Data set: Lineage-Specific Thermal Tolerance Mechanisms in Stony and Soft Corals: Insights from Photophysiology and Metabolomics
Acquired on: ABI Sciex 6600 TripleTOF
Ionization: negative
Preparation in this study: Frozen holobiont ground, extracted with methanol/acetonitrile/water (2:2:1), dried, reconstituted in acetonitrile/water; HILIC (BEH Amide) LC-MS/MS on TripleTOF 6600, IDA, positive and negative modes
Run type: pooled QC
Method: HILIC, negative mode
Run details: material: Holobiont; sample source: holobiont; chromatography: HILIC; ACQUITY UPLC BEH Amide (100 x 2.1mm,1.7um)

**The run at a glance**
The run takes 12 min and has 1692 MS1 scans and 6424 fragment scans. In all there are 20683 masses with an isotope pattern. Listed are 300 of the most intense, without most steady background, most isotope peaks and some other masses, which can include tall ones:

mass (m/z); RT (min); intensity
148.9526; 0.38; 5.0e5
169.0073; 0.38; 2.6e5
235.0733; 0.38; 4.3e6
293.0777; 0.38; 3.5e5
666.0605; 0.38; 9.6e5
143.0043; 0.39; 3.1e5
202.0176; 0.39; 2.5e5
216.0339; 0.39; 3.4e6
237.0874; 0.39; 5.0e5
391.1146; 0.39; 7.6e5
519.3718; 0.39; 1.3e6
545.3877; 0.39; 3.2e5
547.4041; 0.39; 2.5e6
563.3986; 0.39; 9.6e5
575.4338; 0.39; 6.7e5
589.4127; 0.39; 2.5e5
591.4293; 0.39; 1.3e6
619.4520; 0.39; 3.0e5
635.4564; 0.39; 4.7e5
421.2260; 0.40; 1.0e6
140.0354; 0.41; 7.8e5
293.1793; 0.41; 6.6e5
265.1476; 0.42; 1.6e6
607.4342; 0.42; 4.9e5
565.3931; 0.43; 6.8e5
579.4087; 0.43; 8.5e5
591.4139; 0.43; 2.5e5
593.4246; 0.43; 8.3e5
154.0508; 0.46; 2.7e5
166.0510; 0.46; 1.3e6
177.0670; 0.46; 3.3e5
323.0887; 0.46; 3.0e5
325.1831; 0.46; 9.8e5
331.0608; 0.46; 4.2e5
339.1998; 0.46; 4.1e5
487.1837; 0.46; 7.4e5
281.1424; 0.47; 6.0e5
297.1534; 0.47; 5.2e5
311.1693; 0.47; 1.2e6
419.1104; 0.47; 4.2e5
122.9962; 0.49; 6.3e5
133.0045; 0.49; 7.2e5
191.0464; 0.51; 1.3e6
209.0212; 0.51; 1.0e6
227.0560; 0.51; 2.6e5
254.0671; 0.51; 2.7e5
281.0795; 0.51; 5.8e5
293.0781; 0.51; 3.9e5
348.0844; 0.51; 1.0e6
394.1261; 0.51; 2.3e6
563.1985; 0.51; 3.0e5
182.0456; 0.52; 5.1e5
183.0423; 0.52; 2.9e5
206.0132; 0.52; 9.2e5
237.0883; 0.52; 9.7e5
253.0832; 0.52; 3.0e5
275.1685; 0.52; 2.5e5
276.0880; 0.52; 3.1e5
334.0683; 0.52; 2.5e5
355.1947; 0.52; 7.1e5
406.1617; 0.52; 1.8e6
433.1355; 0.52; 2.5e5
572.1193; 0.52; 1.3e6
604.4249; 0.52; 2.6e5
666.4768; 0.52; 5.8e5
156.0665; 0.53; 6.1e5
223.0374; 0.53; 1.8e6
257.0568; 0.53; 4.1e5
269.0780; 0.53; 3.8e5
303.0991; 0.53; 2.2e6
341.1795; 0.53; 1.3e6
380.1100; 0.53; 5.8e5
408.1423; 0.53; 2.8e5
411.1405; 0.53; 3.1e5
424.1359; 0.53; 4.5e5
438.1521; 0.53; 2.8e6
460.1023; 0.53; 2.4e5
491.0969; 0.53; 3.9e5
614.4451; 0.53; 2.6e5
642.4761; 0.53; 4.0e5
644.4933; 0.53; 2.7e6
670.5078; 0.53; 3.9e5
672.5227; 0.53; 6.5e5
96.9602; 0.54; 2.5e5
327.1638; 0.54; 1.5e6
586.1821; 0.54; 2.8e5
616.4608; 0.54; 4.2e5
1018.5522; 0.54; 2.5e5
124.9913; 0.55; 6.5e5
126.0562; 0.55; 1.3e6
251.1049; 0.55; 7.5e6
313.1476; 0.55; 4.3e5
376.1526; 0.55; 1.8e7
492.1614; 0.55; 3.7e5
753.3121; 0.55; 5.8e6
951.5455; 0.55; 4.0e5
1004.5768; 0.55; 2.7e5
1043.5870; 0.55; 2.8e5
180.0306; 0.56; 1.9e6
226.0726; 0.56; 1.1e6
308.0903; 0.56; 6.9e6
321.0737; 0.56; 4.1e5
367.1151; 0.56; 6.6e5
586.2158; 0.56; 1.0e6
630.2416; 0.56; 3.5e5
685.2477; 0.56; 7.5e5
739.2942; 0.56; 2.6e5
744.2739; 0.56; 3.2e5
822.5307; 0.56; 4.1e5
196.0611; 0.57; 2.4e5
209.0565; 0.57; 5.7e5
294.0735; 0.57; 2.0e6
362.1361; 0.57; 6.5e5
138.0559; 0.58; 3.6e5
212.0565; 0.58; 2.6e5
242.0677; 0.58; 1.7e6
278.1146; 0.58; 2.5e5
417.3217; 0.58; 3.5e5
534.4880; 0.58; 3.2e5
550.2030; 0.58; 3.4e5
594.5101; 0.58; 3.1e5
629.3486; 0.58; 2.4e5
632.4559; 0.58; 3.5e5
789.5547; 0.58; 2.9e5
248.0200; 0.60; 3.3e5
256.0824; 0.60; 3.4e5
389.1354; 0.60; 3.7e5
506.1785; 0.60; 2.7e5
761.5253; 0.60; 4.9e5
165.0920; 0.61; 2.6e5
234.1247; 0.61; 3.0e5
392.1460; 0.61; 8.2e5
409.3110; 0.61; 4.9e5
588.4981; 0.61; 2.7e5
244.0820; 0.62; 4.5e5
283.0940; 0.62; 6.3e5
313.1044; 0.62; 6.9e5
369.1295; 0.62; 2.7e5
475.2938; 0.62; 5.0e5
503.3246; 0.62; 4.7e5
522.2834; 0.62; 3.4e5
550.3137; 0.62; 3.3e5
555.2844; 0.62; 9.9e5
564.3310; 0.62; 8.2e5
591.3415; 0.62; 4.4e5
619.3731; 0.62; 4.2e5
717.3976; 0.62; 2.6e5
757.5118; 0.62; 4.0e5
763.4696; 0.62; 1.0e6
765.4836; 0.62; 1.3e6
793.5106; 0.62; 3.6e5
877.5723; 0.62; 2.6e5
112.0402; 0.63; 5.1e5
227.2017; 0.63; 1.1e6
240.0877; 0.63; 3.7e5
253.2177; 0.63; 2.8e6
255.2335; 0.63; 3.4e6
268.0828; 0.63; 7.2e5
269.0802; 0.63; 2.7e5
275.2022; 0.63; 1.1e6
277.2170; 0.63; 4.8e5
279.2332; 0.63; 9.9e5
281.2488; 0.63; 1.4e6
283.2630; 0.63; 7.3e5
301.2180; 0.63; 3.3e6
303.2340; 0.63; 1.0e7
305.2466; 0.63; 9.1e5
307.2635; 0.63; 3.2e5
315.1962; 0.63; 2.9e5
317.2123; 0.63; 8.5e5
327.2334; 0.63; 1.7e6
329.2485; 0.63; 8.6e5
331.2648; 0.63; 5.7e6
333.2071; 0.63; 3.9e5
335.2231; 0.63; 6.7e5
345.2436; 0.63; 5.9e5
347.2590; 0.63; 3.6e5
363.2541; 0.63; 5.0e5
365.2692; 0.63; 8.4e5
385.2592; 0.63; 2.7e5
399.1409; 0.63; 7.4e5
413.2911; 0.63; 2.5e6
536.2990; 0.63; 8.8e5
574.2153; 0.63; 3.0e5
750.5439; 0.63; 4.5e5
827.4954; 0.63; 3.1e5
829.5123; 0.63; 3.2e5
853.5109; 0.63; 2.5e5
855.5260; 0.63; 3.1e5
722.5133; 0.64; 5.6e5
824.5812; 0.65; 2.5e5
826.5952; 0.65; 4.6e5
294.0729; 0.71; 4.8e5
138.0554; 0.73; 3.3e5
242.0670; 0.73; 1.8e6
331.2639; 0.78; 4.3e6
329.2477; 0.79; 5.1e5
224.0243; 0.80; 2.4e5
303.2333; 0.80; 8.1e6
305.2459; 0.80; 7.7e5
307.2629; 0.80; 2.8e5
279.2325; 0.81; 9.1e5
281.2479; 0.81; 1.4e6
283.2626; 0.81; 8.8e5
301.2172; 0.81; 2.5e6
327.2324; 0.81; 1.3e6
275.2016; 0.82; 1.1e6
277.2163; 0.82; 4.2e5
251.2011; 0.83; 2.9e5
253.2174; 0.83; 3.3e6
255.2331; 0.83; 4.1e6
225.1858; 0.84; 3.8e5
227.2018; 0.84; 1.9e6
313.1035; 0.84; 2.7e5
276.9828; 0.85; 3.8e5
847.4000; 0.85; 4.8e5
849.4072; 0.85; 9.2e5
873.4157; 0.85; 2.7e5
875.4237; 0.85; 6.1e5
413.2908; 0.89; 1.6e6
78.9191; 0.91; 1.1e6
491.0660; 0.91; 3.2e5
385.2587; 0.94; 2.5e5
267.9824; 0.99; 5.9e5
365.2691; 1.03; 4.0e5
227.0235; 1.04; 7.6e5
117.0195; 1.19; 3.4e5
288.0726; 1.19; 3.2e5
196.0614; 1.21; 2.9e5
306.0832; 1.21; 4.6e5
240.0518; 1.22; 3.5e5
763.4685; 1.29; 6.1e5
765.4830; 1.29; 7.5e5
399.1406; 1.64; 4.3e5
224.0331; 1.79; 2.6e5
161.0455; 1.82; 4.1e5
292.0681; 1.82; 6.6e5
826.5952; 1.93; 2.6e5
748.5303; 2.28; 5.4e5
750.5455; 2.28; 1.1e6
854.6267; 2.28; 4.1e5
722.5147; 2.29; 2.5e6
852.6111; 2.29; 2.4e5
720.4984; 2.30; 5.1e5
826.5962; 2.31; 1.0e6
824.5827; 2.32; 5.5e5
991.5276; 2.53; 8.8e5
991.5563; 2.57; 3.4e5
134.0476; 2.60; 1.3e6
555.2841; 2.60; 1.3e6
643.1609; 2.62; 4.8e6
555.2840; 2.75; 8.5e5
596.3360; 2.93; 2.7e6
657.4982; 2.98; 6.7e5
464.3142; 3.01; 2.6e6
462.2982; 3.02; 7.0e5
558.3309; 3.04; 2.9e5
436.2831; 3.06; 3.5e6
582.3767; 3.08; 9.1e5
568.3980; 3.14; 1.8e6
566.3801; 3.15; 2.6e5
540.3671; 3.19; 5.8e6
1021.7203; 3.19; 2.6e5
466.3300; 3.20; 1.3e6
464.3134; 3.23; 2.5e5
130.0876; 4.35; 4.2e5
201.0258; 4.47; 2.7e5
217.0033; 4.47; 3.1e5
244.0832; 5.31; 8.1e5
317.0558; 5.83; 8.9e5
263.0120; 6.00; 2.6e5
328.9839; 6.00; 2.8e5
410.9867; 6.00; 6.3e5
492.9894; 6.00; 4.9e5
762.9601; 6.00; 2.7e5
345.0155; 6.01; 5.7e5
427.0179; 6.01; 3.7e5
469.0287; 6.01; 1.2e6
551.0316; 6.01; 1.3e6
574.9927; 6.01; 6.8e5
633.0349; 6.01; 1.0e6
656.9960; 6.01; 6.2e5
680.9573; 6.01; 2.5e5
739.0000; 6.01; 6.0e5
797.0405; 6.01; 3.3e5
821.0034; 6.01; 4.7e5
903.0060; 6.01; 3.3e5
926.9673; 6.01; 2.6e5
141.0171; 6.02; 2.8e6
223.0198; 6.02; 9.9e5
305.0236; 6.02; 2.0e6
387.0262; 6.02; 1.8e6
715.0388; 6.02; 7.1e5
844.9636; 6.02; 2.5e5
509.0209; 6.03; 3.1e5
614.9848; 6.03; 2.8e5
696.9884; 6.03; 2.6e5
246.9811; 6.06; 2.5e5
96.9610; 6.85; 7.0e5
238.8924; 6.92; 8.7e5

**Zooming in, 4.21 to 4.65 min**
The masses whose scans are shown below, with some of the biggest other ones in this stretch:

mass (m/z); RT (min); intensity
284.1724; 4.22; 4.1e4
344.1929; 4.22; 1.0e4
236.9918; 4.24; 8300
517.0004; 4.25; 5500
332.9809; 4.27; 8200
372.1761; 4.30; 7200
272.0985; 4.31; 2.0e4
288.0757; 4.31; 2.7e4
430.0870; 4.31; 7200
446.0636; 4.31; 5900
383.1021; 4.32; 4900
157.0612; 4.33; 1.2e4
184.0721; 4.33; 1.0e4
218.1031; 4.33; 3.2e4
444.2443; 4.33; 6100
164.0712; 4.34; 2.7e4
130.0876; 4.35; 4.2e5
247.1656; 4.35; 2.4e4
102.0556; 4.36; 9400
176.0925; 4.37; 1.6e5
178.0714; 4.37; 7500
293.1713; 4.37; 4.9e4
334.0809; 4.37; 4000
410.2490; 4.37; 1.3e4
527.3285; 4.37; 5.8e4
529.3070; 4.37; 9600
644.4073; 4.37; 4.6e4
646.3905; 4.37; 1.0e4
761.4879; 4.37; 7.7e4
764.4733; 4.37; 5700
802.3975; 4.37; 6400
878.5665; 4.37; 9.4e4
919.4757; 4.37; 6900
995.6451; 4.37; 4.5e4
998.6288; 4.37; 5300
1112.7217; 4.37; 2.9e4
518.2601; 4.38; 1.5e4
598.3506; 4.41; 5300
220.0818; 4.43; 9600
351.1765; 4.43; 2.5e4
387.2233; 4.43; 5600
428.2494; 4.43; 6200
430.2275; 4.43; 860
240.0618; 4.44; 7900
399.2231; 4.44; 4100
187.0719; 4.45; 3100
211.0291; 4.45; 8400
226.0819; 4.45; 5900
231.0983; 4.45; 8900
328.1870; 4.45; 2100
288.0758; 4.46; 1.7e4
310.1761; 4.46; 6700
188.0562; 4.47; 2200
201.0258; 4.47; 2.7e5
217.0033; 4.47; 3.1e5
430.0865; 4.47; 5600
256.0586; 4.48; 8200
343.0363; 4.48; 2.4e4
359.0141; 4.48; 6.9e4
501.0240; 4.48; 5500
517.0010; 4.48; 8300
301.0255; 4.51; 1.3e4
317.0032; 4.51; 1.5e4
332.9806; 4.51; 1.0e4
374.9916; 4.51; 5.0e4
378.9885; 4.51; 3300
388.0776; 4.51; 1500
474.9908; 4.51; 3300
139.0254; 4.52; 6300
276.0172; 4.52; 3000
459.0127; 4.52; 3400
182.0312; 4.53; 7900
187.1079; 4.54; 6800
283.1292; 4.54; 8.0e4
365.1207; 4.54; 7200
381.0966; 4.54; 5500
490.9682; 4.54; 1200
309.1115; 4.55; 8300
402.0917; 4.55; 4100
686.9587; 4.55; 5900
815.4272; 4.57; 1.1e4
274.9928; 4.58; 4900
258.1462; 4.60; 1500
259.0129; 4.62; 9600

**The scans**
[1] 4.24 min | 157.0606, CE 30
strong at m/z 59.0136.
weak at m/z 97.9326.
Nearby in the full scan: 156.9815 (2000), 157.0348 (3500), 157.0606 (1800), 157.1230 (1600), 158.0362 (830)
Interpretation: Ion C6H9N2O3-, likely [M-H]- of C6H10N2O3; structure open. A better scan would help confirm this. Estimated probability 0.77. The spectrum may be mixed.
Annotated peaks:
- 59.0136 C2H3O2- (loss of C4H6N2O)

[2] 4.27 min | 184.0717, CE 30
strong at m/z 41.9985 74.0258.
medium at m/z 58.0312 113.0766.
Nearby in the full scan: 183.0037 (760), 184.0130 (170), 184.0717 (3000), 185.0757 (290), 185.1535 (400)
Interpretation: Tentative composition C7H10N3O3-. Estimated probability 0.68. Likely class: Carboxylic acids and derivatives.
Annotated peaks:
- 74.0258 C2H4NO2-
- 58.0312 C2H4NO-
- 41.9985 CNO-
Ranked candidates for C7H11N3O3 [M-H]-:
- N#CCCC(N)C(=O)NCC(=O)O (in silico): 10%
- NC1=NC(C(=O)NCC(=O)O)CC1 (in silico): 3%
- none of these: 87%

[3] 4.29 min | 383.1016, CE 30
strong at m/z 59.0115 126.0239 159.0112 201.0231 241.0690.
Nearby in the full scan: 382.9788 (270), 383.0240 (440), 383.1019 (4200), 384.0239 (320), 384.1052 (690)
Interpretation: Candidate ion formulas, none certain: C15H19N4O6S- 0.11.

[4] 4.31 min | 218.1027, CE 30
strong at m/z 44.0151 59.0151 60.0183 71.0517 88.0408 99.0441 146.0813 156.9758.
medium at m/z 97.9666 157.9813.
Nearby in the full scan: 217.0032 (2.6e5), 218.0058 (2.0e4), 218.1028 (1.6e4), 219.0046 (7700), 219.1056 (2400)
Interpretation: Composition C9H16NO5-; not identified further. A better scan would help confirm this. Estimated probability 0.96. The spectrum may be mixed.
Annotated peaks:
- 146.0813 C6H12NO3- (loss of C3H4O2)
- 99.0441 C5H7O2-
- 88.0408 C3H6NO2-
- 59.0151 C2H3O2-
- 44.0151 CH2NO-

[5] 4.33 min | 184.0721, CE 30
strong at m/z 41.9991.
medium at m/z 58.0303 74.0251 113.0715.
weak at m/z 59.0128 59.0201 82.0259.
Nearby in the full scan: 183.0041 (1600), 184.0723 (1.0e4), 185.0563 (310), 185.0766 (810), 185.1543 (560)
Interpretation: Tentative composition C7H10N3O3-. Estimated probability 0.68. Likely class: Carboxylic acids and derivatives.
Annotated peaks:
- 113.0715 C5H9N2O- (loss of C2HNO2)
- 74.0251 C2H4NO2-
- 59.0128 C2H3O2-
- 58.0303 C2H4NO-
- 41.9991 CNO-
Ranked candidates for C7H11N3O3 [M-H]-:
- N#CCCC(N)C(=O)NCC(=O)O (in silico): 10%
- NC1=NC(C(=O)NCC(=O)O)CC1 (in silico): 3%
- none of these: 87%

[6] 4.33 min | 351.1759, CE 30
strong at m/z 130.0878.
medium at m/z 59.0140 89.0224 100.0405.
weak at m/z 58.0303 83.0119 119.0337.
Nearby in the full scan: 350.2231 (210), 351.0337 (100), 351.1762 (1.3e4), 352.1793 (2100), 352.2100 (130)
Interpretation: Tentative composition C14H27N2O8-. Estimated probability 0.52.
Annotated peaks:
- 130.0878 C6H12NO2-
- 100.0405 C4H6NO2-
- 59.0140 C2H3O2-

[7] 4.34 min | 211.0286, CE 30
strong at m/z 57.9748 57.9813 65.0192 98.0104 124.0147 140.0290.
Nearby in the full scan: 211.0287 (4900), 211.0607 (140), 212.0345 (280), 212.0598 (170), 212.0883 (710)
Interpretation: Ion C7H7N4O2S-, likely [M-H]- of C7H8N4O2S; structure open. Estimated probability 0.79.
Annotated peaks:
- 140.0290 C5H6N3S- (loss of C2HNO2)
- 124.0147 C4H2N3O2- (loss of C3H5NS)
- 57.9748 CNS-

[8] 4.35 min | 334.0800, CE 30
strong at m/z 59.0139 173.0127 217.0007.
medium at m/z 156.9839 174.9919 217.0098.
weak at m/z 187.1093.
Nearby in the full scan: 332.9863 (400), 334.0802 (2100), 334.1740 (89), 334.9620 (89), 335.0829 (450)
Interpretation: By mass alone: 59.0139 C2H3O2-. Candidate ion formulas, none certain: C11H17N3O7P- 0.45.

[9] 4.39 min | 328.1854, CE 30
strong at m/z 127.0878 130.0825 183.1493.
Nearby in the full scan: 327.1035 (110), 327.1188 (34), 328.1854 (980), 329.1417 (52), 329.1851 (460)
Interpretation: Tentative composition C15H26N3O5-. This ion alone may not settle the call. Estimated probability 0.51.
Annotated peaks:
- 183.1493 C10H19N2O-
- 127.0878 C6H11N2O-

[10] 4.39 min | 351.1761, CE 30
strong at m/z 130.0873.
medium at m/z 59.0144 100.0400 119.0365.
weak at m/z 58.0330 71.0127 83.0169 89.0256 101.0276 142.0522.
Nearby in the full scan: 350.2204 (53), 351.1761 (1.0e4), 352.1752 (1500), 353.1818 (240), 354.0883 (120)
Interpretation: Tentative composition C14H27N2O8-. Estimated probability 0.52.
Annotated peaks:
- 130.0873 C6H12NO2-
- 100.0400 C4H6NO2-
- 59.0144 C2H3O2-

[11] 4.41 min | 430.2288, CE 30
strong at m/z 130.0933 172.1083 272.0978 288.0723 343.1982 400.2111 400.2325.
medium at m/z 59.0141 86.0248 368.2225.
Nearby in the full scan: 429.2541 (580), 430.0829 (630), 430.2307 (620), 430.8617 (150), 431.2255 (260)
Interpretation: By mass alone: 86.0248 C3H4NO2-, 59.0141 C2H3O2-. The spectrum may be mixed.

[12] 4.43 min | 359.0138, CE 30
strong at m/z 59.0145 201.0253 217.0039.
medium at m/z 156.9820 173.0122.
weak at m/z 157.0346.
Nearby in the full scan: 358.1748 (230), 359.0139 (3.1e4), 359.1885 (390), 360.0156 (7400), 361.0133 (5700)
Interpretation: By mass alone: 59.0145 C2H3O2-. Candidate ion formulas, none certain: C10H15O10S2- 0.18.

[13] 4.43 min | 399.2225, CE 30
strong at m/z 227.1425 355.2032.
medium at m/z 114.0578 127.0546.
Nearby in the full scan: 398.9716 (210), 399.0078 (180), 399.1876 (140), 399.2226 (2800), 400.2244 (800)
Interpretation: Ion C18H31N4O6-, likely [M-H]- of C18H32N4O6; structure open. A better scan would help confirm this. Estimated probability 0.91.
Annotated peaks:
- 227.1425 C16H19O-
- 127.0546 C10H7-

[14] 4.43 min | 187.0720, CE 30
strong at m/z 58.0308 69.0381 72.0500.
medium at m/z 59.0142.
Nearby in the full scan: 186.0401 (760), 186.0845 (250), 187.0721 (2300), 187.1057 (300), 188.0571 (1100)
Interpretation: Ion C7H11N2O4-, likely [M-H]- of C7H12N2O4; structure open. Some main peaks are unassigned, so the spectrum may be mixed.

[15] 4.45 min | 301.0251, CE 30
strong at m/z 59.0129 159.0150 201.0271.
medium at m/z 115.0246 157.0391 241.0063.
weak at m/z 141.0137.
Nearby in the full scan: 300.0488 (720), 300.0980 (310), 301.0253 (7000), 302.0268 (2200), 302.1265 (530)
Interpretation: By mass alone: 59.0129 C2H3O2-.

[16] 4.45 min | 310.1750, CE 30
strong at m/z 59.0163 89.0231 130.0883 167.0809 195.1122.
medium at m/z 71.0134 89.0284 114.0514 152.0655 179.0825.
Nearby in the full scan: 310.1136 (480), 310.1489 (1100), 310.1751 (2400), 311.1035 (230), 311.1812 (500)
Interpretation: Tentative composition C15H24N3O4-. A better scan would help confirm this. Estimated probability 0.72.
Annotated peaks:
- 195.1122 C10H15N2O2-
- 179.0825 C9H11N2O2-
- 167.0809 C8H11N2O2-
- 130.0883 C6H12NO2-
- 89.0231 C3H5O3-
- 71.0134 C3H3O2-
Ranked candidates for C15H25N3O4 [M-H]-:
- Pro-Val-Pro, CC(C)C(NC(=O)C1CCCN1)C(=O)N1CCCC1C(=O)O: 25%
- Val-pro-pro, CC(C)C(N)C(=O)N1CCCC1C(=O)N1CCCC1C(=O)O: 14%
- none of these: 61%

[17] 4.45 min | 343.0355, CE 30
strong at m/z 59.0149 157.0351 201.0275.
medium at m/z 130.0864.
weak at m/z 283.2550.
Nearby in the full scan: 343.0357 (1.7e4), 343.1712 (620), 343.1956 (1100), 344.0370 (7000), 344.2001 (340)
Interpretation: By mass alone: 59.0149 C2H3O2-.

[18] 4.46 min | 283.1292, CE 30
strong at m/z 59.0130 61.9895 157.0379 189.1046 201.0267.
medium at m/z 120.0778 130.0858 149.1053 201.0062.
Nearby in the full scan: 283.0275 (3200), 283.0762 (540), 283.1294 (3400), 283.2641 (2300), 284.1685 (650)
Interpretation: Candidate ion formulas, none certain: C13H19N2O5- 0.85. Assuming C13H19N2O5-: peaks explained: 189.1046 C11H13N2O-, 130.0858 C6H12NO2-, 59.0130 C2H3O2-. The spectrum may be mixed.

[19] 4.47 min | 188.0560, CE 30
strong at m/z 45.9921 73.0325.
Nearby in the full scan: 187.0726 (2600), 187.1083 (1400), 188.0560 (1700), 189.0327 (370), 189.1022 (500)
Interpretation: Composition C7H10NO5-; not identified further. This ion alone may not settle the call. Some main peaks are unassigned, so the spectrum may be mixed.

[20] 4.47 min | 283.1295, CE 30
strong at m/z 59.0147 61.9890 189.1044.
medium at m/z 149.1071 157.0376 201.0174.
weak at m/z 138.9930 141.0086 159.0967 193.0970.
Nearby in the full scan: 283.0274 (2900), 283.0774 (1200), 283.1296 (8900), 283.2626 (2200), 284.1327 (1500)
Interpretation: Candidate ion formulas, none certain: C13H19N2O5- 0.71. Assuming C13H19N2O5-: fragment formulas: 193.0970 C10H13N2O2-, 189.1044 C11H13N2O-, 149.1071 C9H13N2-, 59.0147 C2H3O2-.

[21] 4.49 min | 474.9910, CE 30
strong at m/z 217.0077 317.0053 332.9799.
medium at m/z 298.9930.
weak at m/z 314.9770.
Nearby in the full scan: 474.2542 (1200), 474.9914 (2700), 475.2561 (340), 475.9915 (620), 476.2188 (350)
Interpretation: Likely inorganic or metal-containing ion. A better scan would help confirm this. Estimated probability 0.78.

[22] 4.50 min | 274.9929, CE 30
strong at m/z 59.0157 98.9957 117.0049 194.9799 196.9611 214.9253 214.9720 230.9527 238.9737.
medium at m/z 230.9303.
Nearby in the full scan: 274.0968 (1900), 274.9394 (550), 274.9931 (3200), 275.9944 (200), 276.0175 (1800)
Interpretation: Likely inorganic or metal-containing ion. A better scan would help confirm this. Estimated probability 0.78.

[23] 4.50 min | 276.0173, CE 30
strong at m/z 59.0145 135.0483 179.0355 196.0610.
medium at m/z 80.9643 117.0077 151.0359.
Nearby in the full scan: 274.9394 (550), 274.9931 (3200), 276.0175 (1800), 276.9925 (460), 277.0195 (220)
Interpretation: Ion C9H10NO7S-, likely [M-H]- of C9H11NO7S; structure open. Estimated probability 0.74.
Annotated peaks:
- 196.0610 C9H10NO4- (loss of SO3)
- 179.0355 C9H7O4- (loss of H3NO3S)
- 80.9643 HO3S-
- 59.0145 C2H3O2-

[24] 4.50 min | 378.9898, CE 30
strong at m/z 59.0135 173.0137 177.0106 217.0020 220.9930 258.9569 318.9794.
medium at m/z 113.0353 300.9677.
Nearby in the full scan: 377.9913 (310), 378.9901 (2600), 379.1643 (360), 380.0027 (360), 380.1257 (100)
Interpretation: Likely inorganic or metal-containing ion. A better scan would help confirm this. Estimated probability 0.78.

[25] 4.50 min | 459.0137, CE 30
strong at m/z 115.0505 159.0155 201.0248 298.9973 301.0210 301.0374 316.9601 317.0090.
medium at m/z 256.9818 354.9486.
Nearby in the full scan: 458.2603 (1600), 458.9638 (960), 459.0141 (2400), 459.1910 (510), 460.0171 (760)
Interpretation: Candidate ion formulas, none certain: C13H18ClN2O10P2- 0.12.

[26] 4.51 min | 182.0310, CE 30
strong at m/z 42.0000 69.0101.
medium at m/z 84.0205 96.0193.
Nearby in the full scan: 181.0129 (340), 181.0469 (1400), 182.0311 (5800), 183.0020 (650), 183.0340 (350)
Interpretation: Ion C5H4N5O3-, likely [M-H]- of C5H5N5O3; structure open. Estimated probability 0.99.
Annotated peaks:
- 96.0193 C3H2N3O- (loss of C2H2N2O2)
- 69.0101 C2HN2O-
- 42.0000 CNO-
Ranked candidates for C5H5N5O3 [M-H]-:
- Spiroiminodihydantoin, NC1=NC2(NC(=O)NC2=O)C(=O)N1: 23%
- 5-amino-3,7-dihydropurine-2,6,8-trione, NC12NC(=O)N=C1NC(=O)NC2=O: 12%
- 2-amino-4-hydroxy-1,9-dihydropurine-6,8-dione, NC1=NC2(O)NC(=O)N=C2C(=O)N1: 5%
- none of these: 60%

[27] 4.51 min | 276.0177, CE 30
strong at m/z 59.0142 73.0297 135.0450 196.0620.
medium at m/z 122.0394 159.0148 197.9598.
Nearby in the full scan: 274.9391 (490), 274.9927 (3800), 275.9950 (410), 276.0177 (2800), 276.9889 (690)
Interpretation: Ion C9H10NO7S-, likely [M-H]- of C9H11NO7S; structure open. A better scan would help confirm this. Estimated probability 0.75.
Annotated peaks:
- 196.0620 C9H10NO4- (loss of SO3)
- 135.0450 C8H7O2-
- 73.0297 C3H5O2-
- 59.0142 C2H3O2-

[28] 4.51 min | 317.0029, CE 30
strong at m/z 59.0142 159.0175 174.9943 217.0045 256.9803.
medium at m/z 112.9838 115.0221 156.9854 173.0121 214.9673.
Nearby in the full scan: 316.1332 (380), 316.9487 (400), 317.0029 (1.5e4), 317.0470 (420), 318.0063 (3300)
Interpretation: Mass differences fit C2H4O2 to 256.9803. By mass alone: 59.0142 C2H3O2-. Candidate ion formulas, none certain: C11H4F3N2O6- 0.50; C9H9N4O5S2- 0.09.

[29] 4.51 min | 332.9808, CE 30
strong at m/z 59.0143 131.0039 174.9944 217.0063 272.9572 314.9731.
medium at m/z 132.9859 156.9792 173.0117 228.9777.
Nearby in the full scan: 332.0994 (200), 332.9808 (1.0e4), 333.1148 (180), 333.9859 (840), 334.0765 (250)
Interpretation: Mass differences fit C2H4O2 to 272.9572. By mass alone: 59.0143 C2H3O2-.

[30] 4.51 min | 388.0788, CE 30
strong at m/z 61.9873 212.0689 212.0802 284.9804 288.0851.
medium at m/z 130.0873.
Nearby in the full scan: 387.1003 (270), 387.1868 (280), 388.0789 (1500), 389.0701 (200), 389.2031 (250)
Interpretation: Candidate ion formulas, none certain: C15H19NO9P- 0.22.

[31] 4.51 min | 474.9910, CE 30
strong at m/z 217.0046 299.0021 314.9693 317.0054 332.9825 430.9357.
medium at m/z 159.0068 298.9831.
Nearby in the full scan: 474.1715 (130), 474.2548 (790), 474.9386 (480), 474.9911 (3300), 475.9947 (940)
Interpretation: No annotation.

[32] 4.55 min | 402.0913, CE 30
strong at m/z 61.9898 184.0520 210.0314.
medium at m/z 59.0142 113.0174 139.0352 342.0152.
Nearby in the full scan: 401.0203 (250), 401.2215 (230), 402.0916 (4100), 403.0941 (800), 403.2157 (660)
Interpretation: By mass alone: 59.0142 C2H3O2-. Candidate ion formulas, none certain: C16H18F2N3O5S- 0.12.

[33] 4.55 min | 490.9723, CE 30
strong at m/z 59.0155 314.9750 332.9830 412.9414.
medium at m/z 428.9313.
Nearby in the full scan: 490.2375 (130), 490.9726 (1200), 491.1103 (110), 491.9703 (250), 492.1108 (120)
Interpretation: Candidate ion formulas, none certain: C12H12O19P- 0.14.

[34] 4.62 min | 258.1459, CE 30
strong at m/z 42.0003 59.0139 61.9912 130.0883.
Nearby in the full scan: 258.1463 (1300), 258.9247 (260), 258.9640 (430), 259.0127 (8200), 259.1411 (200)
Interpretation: Composition C11H20N3O4-; not identified further. Estimated probability 0.93.
Annotated peaks:
- 130.0883 C6H12NO2-
- 59.0139 C2H3O2-

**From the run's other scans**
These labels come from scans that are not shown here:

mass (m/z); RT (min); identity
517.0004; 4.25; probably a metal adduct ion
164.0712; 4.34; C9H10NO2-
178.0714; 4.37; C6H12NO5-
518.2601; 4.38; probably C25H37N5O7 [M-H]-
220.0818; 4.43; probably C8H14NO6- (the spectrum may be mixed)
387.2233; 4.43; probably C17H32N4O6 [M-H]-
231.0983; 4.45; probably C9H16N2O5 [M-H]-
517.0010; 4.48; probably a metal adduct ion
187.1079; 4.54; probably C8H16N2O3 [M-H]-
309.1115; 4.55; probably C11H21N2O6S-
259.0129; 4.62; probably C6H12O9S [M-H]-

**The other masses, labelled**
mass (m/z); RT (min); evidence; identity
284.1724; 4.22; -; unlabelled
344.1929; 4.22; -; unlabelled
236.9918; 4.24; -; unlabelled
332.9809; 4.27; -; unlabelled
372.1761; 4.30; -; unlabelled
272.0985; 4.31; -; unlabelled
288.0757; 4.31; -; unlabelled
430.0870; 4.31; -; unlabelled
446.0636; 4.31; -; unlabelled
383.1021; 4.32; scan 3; unlabelled
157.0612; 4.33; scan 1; probably C6H10N2O3 [M-H]- (the spectrum may be mixed)
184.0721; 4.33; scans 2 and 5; tentatively C7H10N3O3-
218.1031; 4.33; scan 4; probably C9H16NO5- (the spectrum may be mixed)
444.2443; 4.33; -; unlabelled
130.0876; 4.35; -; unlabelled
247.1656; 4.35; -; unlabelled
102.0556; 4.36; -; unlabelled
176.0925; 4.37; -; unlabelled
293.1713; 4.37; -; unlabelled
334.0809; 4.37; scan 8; unlabelled
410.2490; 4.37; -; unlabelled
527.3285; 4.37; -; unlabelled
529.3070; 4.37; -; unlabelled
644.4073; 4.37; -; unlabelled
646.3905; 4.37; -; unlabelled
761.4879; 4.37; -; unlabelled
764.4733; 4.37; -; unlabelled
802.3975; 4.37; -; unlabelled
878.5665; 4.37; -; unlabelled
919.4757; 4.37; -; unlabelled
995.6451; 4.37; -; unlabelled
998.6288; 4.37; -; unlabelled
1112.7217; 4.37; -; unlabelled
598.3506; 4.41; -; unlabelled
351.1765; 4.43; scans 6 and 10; tentatively C14H27N2O8-
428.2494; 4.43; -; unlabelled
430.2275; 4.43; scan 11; unlabelled
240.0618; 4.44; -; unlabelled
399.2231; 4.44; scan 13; probably C18H32N4O6 [M-H]-
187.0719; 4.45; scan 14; probably C7H12N2O4 [M-H]- (the spectrum may be mixed)
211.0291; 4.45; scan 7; probably C7H8N4O2S [M-H]-
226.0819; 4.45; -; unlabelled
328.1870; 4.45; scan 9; tentatively C15H26N3O5-
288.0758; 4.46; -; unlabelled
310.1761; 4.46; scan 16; tentatively C15H24N3O4-
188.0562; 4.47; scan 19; probably C7H10NO5- (the spectrum may be mixed)
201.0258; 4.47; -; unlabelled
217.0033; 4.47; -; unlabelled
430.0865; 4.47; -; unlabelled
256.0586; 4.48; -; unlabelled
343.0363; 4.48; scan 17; unlabelled
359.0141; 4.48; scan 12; unlabelled
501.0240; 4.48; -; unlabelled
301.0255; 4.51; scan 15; unlabelled
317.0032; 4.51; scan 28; unlabelled
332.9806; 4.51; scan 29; unlabelled
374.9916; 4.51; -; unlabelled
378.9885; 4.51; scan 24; probably an inorganic or metal-containing ion
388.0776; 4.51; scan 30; unlabelled
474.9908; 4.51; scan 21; probably an inorganic or metal-containing ion
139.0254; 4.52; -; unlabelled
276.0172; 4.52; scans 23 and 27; probably C9H11NO7S [M-H]-
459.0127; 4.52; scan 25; unlabelled
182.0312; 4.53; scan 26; probably C5H5N5O3 [M-H]-
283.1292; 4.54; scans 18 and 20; unlabelled
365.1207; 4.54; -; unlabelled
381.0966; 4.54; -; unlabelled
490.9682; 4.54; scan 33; unlabelled
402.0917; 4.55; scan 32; unlabelled
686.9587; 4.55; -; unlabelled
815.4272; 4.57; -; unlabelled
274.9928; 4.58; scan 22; probably an inorganic or metal-containing ion
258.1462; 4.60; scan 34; C11H20N3O4-